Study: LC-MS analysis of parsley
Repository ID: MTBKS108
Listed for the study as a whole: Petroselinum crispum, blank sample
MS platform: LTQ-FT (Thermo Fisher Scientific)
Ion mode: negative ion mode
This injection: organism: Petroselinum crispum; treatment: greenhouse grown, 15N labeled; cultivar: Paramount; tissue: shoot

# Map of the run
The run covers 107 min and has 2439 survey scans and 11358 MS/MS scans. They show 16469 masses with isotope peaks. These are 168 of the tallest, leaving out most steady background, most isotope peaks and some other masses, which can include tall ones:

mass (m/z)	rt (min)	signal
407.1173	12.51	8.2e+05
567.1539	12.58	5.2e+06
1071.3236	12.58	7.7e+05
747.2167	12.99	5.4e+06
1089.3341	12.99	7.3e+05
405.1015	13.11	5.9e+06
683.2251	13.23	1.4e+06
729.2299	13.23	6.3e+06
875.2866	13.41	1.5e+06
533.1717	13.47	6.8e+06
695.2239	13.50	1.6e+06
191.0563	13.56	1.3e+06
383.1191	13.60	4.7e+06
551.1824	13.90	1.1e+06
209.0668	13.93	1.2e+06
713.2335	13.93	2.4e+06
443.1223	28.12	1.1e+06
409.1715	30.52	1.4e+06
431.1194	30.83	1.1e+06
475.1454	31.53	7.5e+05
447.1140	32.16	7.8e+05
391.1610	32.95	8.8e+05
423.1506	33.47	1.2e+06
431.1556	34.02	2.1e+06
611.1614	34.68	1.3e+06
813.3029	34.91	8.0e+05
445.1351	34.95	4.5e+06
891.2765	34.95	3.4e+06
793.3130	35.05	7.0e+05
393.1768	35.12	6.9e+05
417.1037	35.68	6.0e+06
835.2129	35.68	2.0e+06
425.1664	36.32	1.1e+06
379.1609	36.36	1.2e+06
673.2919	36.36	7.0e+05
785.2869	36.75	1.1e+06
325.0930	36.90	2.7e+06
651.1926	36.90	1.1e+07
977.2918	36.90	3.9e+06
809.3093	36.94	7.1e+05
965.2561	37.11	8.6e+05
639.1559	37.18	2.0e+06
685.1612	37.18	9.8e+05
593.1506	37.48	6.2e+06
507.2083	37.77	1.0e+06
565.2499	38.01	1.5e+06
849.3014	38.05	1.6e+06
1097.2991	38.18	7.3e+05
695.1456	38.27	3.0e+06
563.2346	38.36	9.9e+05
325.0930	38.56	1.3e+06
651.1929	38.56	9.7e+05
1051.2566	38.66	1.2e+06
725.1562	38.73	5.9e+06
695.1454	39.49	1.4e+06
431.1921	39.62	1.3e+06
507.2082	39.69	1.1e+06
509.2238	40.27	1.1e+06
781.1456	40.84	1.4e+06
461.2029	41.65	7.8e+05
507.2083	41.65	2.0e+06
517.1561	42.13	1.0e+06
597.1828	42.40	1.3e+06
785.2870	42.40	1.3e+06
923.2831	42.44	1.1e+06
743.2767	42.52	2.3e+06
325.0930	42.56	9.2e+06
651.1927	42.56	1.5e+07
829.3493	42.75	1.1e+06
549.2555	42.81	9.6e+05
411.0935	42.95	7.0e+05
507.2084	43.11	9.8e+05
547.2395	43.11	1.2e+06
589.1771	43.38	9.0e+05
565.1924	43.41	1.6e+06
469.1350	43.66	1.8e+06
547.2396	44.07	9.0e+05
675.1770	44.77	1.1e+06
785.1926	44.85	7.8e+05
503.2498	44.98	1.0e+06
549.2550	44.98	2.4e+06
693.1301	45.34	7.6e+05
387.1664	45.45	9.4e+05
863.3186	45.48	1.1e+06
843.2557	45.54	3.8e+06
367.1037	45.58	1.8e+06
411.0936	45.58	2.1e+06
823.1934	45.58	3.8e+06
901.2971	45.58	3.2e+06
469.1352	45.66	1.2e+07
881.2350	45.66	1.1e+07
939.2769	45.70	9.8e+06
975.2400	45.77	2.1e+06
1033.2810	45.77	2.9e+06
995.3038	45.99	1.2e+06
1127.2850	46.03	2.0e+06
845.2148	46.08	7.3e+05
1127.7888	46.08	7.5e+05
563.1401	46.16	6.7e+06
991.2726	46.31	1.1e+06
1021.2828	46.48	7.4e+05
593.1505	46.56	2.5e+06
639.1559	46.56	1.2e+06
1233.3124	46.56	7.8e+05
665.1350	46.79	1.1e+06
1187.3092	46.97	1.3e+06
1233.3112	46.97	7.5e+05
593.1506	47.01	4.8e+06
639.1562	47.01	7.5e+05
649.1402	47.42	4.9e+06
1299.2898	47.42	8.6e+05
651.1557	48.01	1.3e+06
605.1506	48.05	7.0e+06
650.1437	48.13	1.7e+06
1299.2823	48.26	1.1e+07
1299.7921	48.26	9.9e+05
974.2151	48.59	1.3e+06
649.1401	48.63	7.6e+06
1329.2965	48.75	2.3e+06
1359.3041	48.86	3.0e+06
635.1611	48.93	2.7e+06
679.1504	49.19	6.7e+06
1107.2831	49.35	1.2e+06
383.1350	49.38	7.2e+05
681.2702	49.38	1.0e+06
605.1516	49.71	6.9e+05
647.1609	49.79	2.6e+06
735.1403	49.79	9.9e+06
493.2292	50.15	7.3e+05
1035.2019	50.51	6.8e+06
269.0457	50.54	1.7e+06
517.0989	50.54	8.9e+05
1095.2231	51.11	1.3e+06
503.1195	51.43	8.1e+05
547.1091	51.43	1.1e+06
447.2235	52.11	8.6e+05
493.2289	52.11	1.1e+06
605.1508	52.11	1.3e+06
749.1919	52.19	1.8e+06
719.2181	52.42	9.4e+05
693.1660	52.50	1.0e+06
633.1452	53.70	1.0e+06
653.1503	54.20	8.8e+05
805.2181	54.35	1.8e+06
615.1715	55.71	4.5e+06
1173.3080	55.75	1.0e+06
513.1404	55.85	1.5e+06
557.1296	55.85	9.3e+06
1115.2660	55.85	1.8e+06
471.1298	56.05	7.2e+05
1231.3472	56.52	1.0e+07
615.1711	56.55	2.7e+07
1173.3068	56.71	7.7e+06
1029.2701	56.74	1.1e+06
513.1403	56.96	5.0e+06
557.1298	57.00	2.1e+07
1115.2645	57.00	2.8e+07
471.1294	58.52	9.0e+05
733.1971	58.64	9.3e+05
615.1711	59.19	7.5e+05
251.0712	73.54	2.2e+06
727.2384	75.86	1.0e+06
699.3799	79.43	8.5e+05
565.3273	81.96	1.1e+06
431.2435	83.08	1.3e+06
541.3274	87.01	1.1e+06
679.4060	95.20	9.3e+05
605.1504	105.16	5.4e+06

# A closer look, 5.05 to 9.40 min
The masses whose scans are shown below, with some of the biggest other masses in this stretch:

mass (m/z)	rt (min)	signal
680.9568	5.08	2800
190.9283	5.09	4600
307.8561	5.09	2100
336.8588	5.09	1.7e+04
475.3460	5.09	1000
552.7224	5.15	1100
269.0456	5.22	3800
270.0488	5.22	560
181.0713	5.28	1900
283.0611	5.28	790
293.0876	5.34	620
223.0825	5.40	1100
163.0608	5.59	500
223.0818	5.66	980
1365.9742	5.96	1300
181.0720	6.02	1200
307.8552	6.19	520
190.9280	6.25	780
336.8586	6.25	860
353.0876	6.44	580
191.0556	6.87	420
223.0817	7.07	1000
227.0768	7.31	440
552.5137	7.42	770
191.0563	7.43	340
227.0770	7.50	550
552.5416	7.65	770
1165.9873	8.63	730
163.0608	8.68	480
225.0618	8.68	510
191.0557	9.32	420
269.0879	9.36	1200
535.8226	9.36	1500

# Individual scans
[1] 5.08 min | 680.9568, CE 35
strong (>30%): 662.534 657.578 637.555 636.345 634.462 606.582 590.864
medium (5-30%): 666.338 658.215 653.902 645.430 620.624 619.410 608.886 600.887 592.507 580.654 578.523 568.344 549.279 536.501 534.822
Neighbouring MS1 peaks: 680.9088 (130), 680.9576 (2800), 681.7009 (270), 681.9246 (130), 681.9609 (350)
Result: Likely inorganic or metal-containing ion. Confidence 0.65.

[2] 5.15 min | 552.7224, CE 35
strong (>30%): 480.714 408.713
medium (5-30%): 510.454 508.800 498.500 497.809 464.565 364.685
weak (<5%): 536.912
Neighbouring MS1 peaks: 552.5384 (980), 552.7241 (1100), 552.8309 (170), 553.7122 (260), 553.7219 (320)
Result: Likely inorganic or metal-containing ion. Confidence 0.65. The spectrum may be mixed.

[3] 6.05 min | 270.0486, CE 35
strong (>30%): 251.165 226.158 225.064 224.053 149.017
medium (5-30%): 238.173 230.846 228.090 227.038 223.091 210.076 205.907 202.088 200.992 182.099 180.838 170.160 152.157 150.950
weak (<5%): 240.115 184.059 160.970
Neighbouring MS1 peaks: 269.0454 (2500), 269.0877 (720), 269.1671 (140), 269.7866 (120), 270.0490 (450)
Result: Tentative composition C15H9O5-. What was isolated is the M+1 isotope of that ion.

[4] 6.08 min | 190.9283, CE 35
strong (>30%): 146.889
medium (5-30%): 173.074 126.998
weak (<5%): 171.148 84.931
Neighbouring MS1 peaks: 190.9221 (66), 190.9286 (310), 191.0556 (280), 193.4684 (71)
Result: Likely inorganic or metal-containing ion. A better scan would help confirm this. Confidence 0.78. The spectrum may be mixed.

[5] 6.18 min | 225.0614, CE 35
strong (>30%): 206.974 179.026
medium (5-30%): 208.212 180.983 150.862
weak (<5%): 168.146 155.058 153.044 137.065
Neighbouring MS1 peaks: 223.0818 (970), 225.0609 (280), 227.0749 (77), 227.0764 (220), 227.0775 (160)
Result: Tentative composition C7H13O8-. A better scan would help confirm this. Much of the strong signal is not assigned to this ion.

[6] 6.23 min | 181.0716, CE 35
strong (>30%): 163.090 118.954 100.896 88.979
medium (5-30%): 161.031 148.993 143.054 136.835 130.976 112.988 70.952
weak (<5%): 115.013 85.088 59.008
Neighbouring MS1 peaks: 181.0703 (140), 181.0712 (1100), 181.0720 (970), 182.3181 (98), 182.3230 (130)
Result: Tentative composition C6H13O6-. Much of the strong signal is not assigned to this ion. The spectrum may be mixed.

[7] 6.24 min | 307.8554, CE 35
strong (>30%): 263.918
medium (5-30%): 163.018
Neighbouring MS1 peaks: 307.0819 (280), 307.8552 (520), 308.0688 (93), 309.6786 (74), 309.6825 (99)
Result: Likely inorganic or metal-containing ion. Confidence 0.65.

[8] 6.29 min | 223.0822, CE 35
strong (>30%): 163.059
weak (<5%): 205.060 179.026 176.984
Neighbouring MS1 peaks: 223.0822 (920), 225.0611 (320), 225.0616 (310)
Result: Tentative composition C8H15O7-. Much of the strong signal is not assigned to this ion.

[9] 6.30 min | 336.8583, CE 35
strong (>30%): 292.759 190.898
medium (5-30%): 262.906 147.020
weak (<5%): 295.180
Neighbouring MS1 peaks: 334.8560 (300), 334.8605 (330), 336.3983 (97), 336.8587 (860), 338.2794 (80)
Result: Likely inorganic or metal-containing ion. A better scan would help confirm this. Confidence 0.78.

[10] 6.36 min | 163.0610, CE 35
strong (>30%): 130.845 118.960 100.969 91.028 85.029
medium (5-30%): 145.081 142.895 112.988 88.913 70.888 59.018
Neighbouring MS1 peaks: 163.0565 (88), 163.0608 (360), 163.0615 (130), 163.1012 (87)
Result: Tentative composition C6H11O5-. Much of the strong signal is not assigned to this ion.

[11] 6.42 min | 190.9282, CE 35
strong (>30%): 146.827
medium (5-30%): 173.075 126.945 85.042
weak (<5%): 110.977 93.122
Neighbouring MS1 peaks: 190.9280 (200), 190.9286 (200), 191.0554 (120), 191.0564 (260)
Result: Likely inorganic or metal-containing ion. Confidence 0.65. The spectrum may be mixed.

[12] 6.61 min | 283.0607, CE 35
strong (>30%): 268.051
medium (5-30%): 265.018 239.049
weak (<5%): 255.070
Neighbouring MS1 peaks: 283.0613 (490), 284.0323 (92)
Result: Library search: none. Formula: undetermined.

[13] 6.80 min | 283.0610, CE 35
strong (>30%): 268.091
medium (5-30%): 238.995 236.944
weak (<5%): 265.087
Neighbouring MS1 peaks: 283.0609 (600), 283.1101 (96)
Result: Tentative composition C16H11O5-. Much of the strong signal is not assigned to this ion.

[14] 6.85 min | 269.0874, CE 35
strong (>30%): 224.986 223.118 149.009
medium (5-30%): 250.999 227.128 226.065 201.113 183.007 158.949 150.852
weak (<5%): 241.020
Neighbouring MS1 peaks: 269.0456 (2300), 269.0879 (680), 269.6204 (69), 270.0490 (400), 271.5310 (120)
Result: Tentative composition C9H17O9-. Another ion of the same compound would help confirm this. Much of the strong signal is not assigned to this ion. The spectrum may be mixed.

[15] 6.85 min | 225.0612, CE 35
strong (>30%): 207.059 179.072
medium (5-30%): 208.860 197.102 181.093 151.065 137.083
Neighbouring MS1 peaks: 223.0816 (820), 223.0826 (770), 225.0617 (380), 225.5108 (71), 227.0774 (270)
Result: Tentative composition C7H13O8-. A better scan would help confirm this. Much of the strong signal is not assigned to this ion.

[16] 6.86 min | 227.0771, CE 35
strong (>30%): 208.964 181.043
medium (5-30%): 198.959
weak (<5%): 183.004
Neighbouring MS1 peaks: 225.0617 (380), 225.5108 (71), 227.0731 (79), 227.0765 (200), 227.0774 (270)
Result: Tentative composition C7H15O8-. A better scan would help confirm this. Much of the strong signal is not assigned to this ion. The spectrum may be mixed.

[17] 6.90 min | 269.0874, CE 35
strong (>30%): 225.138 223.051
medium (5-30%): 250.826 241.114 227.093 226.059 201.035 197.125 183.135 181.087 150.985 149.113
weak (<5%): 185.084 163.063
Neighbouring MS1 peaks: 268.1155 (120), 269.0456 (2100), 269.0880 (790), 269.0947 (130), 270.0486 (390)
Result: Tentative composition C9H17O9-. Another ion of the same compound would help confirm this. Much of the strong signal is not assigned to this ion. The spectrum may be mixed.

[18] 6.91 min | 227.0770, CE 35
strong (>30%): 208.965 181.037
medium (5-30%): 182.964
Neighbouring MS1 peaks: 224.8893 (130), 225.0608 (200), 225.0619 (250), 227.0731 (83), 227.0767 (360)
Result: Tentative composition C7H15O8-. A better scan would help confirm this.

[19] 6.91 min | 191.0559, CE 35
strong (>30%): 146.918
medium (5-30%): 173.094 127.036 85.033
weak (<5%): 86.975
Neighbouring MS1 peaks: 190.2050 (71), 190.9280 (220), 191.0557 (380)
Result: C7H11O6-; most likely C7H12O6 as [M-H]-. No structure assigned. Much of the strong signal is not assigned to this ion.

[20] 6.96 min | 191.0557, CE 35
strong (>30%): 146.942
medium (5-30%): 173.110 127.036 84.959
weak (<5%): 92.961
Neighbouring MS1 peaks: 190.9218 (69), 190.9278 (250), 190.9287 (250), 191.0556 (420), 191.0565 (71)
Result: Tentative composition C7H11O6-. A better scan would help confirm this. Much of the strong signal is not assigned to this ion. The spectrum may be mixed.

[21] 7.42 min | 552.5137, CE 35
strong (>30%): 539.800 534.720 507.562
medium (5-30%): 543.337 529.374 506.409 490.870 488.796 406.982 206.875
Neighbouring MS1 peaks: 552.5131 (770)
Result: Likely inorganic or metal-containing ion. Confidence 0.65.

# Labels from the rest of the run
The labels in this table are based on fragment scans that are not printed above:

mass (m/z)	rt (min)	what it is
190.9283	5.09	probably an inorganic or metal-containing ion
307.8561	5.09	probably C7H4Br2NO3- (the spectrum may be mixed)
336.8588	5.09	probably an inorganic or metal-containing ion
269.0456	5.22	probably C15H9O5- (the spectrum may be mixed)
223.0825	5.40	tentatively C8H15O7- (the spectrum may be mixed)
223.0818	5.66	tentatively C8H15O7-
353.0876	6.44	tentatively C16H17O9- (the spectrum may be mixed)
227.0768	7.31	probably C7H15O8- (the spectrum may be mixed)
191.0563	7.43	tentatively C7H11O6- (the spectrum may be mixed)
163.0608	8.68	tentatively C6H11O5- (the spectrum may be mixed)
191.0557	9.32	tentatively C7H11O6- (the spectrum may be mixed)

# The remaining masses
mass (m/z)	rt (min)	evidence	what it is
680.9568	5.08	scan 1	probably an inorganic or metal-containing ion
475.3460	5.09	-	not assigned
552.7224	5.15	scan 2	probably an inorganic or metal-containing ion
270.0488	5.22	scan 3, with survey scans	probably an isotope peak of 269.0456
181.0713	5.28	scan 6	tentatively C6H13O6- (the spectrum may be mixed)
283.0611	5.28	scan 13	tentatively C16H11O5- (the spectrum may be mixed)
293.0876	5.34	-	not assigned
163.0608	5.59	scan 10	tentatively C6H11O5- (the spectrum may be mixed)
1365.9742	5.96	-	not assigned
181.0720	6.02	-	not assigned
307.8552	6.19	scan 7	probably an inorganic or metal-containing ion
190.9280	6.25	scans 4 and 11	probably an inorganic or metal-containing ion
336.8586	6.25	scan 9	probably an inorganic or metal-containing ion
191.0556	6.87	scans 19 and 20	probably C7H12O6 [M-H]- (the spectrum may be mixed)
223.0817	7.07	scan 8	tentatively C8H15O7- (the spectrum may be mixed)
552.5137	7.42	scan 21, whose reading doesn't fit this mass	not assigned
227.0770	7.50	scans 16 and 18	tentatively C7H15O8- (the spectrum may be mixed)
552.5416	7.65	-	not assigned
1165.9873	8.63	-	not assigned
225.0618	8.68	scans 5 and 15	tentatively C7H13O8- (the spectrum may be mixed)
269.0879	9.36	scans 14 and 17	tentatively C9H17O9- (the spectrum may be mixed)
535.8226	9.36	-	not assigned